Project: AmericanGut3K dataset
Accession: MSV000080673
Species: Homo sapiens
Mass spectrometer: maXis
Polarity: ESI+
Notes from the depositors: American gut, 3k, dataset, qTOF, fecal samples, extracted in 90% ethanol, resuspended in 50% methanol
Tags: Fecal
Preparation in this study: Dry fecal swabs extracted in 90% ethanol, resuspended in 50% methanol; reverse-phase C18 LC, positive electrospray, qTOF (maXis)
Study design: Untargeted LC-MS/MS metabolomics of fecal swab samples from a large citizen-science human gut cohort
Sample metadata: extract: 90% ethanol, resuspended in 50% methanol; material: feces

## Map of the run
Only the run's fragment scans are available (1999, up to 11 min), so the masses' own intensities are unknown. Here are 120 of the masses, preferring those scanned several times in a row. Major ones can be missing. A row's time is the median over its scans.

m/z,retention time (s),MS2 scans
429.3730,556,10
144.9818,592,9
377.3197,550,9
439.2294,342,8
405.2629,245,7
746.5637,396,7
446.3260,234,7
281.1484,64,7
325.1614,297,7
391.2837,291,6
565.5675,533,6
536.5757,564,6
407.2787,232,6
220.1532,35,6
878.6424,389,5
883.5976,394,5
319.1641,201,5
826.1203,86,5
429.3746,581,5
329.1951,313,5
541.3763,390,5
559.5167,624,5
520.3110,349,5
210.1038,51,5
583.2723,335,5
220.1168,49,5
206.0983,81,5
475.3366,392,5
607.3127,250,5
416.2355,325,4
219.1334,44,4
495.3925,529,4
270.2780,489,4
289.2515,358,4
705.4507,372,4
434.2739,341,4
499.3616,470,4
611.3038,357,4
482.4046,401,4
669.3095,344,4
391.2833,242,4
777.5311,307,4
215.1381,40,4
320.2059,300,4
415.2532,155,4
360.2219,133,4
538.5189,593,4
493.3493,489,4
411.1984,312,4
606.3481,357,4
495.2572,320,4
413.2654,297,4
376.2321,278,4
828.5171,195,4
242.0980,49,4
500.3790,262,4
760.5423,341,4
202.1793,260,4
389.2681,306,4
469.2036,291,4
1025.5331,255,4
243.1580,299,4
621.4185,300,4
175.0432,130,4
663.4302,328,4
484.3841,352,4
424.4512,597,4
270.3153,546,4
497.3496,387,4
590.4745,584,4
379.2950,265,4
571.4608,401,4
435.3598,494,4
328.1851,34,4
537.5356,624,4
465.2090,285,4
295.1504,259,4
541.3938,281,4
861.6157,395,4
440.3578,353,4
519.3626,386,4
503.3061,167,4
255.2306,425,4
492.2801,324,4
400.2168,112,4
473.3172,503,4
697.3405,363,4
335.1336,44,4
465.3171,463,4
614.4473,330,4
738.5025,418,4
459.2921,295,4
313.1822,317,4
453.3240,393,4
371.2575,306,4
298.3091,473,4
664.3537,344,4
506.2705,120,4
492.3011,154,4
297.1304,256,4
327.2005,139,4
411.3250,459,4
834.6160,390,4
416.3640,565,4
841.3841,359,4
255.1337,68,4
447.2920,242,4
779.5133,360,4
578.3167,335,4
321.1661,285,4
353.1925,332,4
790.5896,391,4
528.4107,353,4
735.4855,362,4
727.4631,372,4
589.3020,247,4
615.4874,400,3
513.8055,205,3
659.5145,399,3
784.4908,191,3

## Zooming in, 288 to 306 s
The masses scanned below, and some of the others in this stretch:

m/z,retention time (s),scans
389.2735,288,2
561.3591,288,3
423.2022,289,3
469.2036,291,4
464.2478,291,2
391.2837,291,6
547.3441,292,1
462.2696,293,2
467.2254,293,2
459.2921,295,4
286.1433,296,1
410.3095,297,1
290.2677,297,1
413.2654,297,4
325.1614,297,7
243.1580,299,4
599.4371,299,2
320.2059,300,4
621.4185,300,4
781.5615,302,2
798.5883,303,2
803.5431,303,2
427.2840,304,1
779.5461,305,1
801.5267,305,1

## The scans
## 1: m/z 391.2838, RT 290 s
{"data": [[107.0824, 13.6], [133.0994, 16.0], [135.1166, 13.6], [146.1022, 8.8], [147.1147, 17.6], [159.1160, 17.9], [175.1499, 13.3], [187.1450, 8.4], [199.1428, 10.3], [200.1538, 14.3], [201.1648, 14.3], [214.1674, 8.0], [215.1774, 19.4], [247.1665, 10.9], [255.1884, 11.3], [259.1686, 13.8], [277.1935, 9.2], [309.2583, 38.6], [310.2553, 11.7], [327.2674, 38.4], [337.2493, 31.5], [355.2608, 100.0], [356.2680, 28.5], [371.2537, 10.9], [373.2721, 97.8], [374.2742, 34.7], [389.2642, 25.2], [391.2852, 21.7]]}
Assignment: [M+H]+ of C24H38O4; best candidate, uncertain: 12-Ketolithocholic acid, CC(CCC(=O)O)C1CCC2C3CCC4CC(O)CCC4(C)C3CC(=O)C12C.
Fragment ions: 391.2852: C24H39O4+ (precursor); 373.2721: C24H37O3+ (loss of H2O); 356.2680: C24H36O2+•; 355.2608: C24H35O2+ (loss of 2 H2O); 337.2493: C24H33O+ (loss of 3 H2O); 327.2674: C23H35O+ (loss of CH2O2 + H2O); 277.1935: C21H25+; 259.1686: C17H23O2+; 247.1665: C16H23O2+; 215.1774: C16H23+; 200.1538: C15H20+•; 159.1160: C12H15+; 135.1166: C10H15+; 133.0994: C10H13+
Possible structures for C24H38O4 [M+H]+ (probability): 0.57 12-Ketolithocholic acid, CC(CCC(=O)O)C1CCC2C3CCC4CC(O)CCC4(C)C3CC(=O)C12C; 0.07 CC(CCC(=O)O)C1CCC2C3CCC4CCCCC4(C)C3C(=O)C(O)C12C; 0.04 3beta-Hydroxy-11-oxo-5beta-cholan-24-oic Acid, CC(CCC(=O)O)C1CCC2C3CCC4CC(O)CCC4(C)C3C(=O)CC12C; 0.04 3a,7k-chenodeoxy-cholic-acid, CC(CCC(=O)O)C1CCC2C3C(=O)CC4CC(O)CCC4(C)C3CCC12C; 0.04 7beta-Hydroxy-12-oxo-5beta-cholan-24-oic Acid, CC(CCC(=O)O)C1CCC2C3C(O)CC4CCCCC4(C)C3CC(=O)C12C; 0.24 something else

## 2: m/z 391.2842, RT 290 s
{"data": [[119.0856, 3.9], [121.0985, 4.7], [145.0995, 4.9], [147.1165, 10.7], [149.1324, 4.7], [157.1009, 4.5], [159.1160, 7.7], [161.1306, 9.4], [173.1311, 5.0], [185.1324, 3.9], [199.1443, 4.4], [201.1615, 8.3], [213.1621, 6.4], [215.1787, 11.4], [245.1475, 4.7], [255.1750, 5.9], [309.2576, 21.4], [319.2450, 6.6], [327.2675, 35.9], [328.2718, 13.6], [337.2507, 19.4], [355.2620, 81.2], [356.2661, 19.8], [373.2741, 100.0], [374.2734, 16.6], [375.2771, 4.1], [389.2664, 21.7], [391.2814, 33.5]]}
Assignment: [M+H]+ of C24H38O4; best candidate, uncertain: 12-Ketolithocholic acid, CC(CCC(=O)O)C1CCC2C3CCC4CC(O)CCC4(C)C3CC(=O)C12C.

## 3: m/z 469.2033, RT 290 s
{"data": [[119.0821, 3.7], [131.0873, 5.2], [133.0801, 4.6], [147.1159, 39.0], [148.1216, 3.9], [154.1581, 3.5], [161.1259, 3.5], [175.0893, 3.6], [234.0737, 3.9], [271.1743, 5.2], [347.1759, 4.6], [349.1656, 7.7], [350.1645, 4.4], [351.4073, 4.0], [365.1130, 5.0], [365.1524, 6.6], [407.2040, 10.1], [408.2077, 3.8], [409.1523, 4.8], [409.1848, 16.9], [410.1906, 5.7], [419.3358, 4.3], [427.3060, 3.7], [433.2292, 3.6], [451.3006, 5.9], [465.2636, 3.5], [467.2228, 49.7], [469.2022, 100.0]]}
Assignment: Tentative composition C21H34NaO10+. A better scan would help confirm this.

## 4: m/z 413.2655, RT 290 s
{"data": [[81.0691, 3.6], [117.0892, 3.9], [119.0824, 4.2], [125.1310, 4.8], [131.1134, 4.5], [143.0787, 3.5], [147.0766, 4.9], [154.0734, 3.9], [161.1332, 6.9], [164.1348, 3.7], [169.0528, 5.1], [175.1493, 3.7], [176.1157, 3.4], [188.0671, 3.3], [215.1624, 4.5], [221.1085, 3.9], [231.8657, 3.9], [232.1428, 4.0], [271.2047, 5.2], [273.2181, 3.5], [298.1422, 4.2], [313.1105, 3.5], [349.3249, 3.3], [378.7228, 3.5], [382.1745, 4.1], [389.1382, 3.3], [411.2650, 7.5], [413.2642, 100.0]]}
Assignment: Tentative composition C24H38NaO4+.

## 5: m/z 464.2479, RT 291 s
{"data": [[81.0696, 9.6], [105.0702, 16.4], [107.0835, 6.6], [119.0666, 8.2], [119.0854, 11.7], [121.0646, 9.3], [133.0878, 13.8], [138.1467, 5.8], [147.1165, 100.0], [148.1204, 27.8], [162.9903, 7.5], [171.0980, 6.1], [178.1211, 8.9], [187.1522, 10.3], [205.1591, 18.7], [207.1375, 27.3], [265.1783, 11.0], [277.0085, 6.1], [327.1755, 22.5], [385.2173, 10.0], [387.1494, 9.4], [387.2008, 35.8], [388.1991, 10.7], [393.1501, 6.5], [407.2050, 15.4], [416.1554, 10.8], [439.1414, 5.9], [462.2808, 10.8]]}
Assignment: Tentative composition C21H38NO10+.
Fragment ions: 387.2008: C19H31O8+ (loss of C2H7NO2); 385.2173: C20H33O7+ (loss of CH5NO3); 265.1783: C16H25O3+; 207.1375: C13H19O2+; 178.1211: C11H16NO+; 147.1165: C11H15+; 121.0646: C8H9O+; 119.0854: C9H11+; 105.0702: C8H9+; 81.0696: C6H9+

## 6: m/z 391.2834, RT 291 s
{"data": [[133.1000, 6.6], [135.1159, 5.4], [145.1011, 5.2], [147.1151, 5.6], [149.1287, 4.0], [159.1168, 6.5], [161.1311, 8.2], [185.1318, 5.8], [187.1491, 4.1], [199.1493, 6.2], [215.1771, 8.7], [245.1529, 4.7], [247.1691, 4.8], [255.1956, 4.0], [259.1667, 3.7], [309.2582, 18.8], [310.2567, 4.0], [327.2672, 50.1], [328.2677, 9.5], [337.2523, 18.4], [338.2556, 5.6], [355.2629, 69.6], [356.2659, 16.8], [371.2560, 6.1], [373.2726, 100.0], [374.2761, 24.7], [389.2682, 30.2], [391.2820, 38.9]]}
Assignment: [M+H]+ of C24H38O4; best candidate, uncertain: 12-Ketolithocholic acid, CC(CCC(=O)O)C1CCC2C3CCC4CC(O)CCC4(C)C3CC(=O)C12C.
Fragment ions: 391.2820: C24H39O4+ (precursor); 373.2726: C24H37O3+ (loss of H2O); 355.2629: C24H35O2+ (loss of 2 H2O); 337.2523: C24H33O+ (loss of 3 H2O); 327.2672: C23H35O+ (loss of CH2O2 + H2O); 247.1691: C16H23O2+; 245.1529: C16H21O2+; 215.1771: C16H23+; 185.1318: C14H17+; 161.1311: C12H17+; 159.1168: C12H15+; 147.1151: C11H15+; 145.1011: C11H13+; 135.1159: C10H15+; 133.1000: C10H13+
Possible structures for C24H38O4 [M+H]+ (probability): 0.58 12-Ketolithocholic acid, CC(CCC(=O)O)C1CCC2C3CCC4CC(O)CCC4(C)C3CC(=O)C12C; 0.07 CC(CCC(=O)O)C1CCC2C3CCC4CCCCC4(C)C3C(=O)C(O)C12C; 0.04 3beta-Hydroxy-11-oxo-5beta-cholan-24-oic Acid, CC(CCC(=O)O)C1CCC2C3CCC4CC(O)CCC4(C)C3C(=O)CC12C; 0.04 3a,7k-chenodeoxy-cholic-acid, CC(CCC(=O)O)C1CCC2C3C(=O)CC4CC(O)CCC4(C)C3CCC12C; 0.04 7beta-Hydroxy-12-oxo-5beta-cholan-24-oic Acid, CC(CCC(=O)O)C1CCC2C3C(O)CC4CCCCC4(C)C3CC(=O)C12C; 0.23 something else

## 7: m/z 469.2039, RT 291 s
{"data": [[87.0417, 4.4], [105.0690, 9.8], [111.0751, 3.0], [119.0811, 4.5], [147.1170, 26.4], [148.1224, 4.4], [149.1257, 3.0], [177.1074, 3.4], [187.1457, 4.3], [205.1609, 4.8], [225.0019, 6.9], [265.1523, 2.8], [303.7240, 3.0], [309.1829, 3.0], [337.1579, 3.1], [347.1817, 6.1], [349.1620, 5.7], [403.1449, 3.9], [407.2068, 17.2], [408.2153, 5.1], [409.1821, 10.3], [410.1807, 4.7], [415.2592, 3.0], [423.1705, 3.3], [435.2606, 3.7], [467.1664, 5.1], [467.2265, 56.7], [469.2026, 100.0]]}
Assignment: Tentative composition C21H34NaO10+. A better scan would help confirm this.

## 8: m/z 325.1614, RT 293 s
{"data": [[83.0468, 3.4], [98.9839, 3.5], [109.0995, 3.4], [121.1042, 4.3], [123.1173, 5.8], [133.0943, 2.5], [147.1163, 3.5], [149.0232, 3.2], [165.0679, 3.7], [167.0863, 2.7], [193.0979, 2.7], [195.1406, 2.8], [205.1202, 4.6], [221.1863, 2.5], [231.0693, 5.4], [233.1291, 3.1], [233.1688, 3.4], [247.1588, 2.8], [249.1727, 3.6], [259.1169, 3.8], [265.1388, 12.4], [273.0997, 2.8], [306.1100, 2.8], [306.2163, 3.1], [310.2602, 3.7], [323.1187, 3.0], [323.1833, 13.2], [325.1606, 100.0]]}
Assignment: Tentative composition C15H26NaO6+. A better scan would help confirm this.

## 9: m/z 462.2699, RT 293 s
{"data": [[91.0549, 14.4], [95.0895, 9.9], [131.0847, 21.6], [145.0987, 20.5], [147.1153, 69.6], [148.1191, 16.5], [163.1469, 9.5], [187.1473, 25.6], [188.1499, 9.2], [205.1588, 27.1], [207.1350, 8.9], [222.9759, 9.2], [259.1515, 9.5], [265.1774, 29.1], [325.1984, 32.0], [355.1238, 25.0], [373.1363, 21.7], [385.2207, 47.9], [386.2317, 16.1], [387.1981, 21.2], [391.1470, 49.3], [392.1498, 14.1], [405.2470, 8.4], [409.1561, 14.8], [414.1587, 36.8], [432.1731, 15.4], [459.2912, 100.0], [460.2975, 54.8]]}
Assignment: Ion C22H40NO9+, likely [M+NH4]+ of C22H36O9; structure open. Some main peaks are unassigned, so the spectrum may be mixed.

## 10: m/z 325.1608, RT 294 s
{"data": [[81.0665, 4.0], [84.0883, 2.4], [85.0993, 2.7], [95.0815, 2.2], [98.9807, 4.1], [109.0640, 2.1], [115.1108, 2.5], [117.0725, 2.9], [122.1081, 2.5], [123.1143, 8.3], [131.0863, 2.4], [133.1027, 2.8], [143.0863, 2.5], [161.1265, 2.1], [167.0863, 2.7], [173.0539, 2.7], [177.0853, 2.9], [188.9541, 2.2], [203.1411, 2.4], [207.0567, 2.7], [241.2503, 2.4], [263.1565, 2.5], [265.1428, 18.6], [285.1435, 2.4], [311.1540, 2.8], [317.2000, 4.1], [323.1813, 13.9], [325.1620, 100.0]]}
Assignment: Tentative composition C15H26NaO6+. A better scan would help confirm this.

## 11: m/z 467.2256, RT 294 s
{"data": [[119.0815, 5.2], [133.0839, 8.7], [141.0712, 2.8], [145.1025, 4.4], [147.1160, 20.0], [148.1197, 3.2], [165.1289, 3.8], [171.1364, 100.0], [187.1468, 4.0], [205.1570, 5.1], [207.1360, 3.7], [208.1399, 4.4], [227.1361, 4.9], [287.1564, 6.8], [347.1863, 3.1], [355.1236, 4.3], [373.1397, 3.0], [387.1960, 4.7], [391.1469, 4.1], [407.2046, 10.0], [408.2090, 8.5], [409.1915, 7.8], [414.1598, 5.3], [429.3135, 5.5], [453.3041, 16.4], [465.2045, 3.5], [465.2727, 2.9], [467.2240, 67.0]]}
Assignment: Appears at about the same time as scan 9, and together they fit one molecule, C22H36O9, as [M+NH4]+ there and [M+Na]+ here. The ion is then C22H36NaO9+.
Fragment ions: 467.2240: C22H36NaO9+ (precursor); 407.2046: C22H31O7+; 387.1960: C17H32NaO8+ (loss of C5H4O); 205.1570: C14H21O+; 187.1468: C14H19+; 171.1364: C10H19O2+; 147.1160: C11H15+

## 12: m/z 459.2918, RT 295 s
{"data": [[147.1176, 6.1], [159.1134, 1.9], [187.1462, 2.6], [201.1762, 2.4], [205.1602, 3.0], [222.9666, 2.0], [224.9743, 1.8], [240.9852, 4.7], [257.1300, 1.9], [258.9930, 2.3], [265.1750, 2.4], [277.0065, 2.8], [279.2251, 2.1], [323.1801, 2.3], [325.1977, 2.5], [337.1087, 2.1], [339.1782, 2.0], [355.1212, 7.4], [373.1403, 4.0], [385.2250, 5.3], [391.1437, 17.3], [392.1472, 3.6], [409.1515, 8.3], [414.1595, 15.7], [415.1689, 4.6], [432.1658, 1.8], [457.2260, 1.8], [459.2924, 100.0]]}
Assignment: Neutral losses: C6H12O6 to 279.2251.

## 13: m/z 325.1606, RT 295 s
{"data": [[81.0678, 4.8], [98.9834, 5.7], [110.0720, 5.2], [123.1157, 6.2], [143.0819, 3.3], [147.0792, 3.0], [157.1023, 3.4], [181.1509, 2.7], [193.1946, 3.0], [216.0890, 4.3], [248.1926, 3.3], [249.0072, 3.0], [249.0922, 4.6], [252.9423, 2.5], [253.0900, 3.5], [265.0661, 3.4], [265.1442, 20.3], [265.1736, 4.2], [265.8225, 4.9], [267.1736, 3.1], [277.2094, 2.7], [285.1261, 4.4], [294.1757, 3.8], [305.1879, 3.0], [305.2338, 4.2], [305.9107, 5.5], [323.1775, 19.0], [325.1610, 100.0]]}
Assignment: Tentative composition C15H26NaO6+. A better scan would help confirm this.

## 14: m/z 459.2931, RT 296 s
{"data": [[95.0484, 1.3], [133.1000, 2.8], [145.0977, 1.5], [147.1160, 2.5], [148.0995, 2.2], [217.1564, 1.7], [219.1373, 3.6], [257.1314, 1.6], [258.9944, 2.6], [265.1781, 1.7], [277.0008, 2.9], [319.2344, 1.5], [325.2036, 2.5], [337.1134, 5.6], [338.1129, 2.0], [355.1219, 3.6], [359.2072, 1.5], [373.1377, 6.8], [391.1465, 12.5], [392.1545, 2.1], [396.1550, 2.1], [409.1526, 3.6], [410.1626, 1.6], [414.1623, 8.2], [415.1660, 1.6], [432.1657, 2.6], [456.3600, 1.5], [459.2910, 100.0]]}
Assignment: Low-mass fragments fit 147.1160 C11H15+, 133.1000 C10H13+.

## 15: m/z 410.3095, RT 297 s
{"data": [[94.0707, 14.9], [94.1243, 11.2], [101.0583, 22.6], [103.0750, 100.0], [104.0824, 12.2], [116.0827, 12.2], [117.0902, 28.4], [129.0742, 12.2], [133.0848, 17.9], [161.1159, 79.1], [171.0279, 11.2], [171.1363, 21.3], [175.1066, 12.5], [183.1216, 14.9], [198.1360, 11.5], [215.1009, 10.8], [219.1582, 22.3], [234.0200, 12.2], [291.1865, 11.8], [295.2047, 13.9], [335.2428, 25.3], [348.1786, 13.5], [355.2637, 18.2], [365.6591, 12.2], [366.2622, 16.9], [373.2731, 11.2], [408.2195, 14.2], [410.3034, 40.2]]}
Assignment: Low-mass fragments fit 103.0750 C5H11O2+. Ranked ion formulas (unconfirmed): C20H44NO7+, score 0.10.

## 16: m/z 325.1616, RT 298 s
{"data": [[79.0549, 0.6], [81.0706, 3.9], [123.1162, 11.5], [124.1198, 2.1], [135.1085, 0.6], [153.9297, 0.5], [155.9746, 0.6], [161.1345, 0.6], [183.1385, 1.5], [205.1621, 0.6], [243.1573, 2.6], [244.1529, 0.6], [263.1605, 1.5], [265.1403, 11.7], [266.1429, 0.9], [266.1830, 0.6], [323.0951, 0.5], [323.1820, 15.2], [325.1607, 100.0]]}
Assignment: Tentative composition C15H26NaO6+. A better scan would help confirm this.
Fragment ions: 325.1607: C15H26NaO6+ (precursor); 265.1403: C13H22NaO4+ (loss of C2H4O2); 263.1605: C14H24NaO3+ (loss of CH2O3); 243.1573: C13H23O4+ (loss of C2H3NaO2); 123.1162: C9H15+

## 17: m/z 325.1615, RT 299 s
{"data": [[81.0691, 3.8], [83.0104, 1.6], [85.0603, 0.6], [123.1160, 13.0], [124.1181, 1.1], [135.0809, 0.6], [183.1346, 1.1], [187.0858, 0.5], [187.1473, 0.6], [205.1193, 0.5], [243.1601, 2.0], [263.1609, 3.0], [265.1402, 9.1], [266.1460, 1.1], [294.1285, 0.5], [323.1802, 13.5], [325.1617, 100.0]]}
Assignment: Ion C15H26NaO6+, likely [M+Na]+ of C15H26O6; structure open.
Fragment ions: 325.1617: C15H26NaO6+ (precursor); 265.1402: C13H22NaO4+ (loss of C2H4O2); 263.1609: C14H24NaO3+ (loss of CH2O3); 187.1473: C14H19+; 183.1346: C9H20NaO2+; 123.1160: C9H15+; 83.0104: C2H4NaO2+; 81.0691: C6H9+
Possible structures for C15H26O6 [M+Na]+ (probability): 0.08 2,2-bis(acetyloxymethyl)heptyl acetate, CCCCCC(COC(C)=O)(COC(C)=O)COC(C)=O; 0.08 (3,6-diacetyloxy-2,4-dimethylheptyl) acetate, CC(=O)OCC(C)C(OC(C)=O)C(C)CC(C)OC(C)=O; 0.84 something else

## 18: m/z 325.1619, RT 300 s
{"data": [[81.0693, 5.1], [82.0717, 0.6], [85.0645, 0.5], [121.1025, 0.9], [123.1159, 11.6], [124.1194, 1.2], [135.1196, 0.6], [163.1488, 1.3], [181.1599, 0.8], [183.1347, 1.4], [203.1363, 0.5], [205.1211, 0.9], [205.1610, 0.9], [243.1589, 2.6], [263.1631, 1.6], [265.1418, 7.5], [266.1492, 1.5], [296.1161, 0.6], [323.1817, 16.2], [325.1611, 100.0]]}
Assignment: Ion C15H26NaO6+, likely [M+Na]+ of C15H26O6; structure open.
Fragment ions: 325.1611: C15H26NaO6+ (precursor); 265.1418: C15H21O4+; 243.1589: C13H23O4+ (loss of C2H3NaO2); 205.1211: C13H17O2+; 183.1347: C9H20NaO2+; 123.1159: C9H15+; 81.0693: C6H9+
Possible structures for C15H26O6 [M+Na]+ (probability): 0.08 2,2-bis(acetyloxymethyl)heptyl acetate, CCCCCC(COC(C)=O)(COC(C)=O)COC(C)=O; 0.08 (3,6-diacetyloxy-2,4-dimethylheptyl) acetate, CC(=O)OCC(C)C(OC(C)=O)C(C)CC(C)OC(C)=O; 0.84 something else

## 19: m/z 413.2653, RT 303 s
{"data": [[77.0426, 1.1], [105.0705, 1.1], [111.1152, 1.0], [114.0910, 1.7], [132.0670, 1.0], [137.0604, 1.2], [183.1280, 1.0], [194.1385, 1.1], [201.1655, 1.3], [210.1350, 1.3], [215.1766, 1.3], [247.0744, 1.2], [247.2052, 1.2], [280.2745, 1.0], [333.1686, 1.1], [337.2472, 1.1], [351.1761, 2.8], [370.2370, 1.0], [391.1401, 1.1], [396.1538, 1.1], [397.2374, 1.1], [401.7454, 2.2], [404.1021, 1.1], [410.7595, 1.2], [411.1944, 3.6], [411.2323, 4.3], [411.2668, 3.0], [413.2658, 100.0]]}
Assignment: Tentative composition C24H38NaO4+. A better scan would help confirm this.

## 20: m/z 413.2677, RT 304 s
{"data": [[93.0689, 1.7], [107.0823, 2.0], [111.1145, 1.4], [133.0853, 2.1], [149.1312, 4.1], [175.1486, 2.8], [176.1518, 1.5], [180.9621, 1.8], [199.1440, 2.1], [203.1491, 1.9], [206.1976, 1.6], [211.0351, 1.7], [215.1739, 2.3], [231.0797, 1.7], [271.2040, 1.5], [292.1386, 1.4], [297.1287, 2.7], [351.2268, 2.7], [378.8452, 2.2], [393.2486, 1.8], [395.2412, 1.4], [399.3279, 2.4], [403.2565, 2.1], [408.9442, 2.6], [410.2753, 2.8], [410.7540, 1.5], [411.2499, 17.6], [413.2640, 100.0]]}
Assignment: Tentative composition C24H38NaO4+. A better scan would help confirm this.

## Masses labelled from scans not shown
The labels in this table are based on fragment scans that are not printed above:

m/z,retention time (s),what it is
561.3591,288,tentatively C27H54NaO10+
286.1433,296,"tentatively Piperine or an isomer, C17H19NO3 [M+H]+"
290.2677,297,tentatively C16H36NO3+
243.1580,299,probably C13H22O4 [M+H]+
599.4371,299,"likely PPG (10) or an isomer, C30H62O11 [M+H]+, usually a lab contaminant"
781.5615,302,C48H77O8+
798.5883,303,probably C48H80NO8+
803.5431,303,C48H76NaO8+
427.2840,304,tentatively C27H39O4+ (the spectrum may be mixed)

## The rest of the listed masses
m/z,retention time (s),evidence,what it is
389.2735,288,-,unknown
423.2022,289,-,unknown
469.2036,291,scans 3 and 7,tentatively C21H34NaO10+
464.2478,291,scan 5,tentatively C21H38NO10+
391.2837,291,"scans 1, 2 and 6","tentatively 12-Ketolithocholic acid, C24H38O4 [M+H]+"
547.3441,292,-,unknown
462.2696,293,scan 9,probably C22H36O9 [M+NH4]+ (the spectrum may be mixed)
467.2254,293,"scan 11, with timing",probably [M+Na]+ of the molecule that gives 462.2696 (C22H36O9)
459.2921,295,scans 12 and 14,unknown
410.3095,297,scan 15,unknown
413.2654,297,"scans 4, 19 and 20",tentatively C24H38NaO4+
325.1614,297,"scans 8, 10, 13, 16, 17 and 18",probably C15H26O6 [M+Na]+
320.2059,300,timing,probably [M+NH4]+ of the molecule that gives 325.1614 (C15H26O6)
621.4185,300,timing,"probably [M+Na]+ of the molecule that gives 599.4371 (likely PPG (10) or an isomer), usually a lab contaminant"
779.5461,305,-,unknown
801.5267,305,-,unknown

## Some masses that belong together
- At 293 s, 2 masses probably come from one molecule, C22H36O9: 462.2696 [M+NH4]+ and 467.2254 [M+Na]+.
- At 297 s, 2 masses probably come from one molecule, C15H26O6: 325.1614 [M+Na]+ and 320.2059 [M+NH4]+.
- At 299 s, 2 masses probably come from one molecule, likely PPG (10) or an isomer (C30H62O11), usually a lab contaminant: 599.4371 [M+H]+ and 621.4185 [M+Na]+.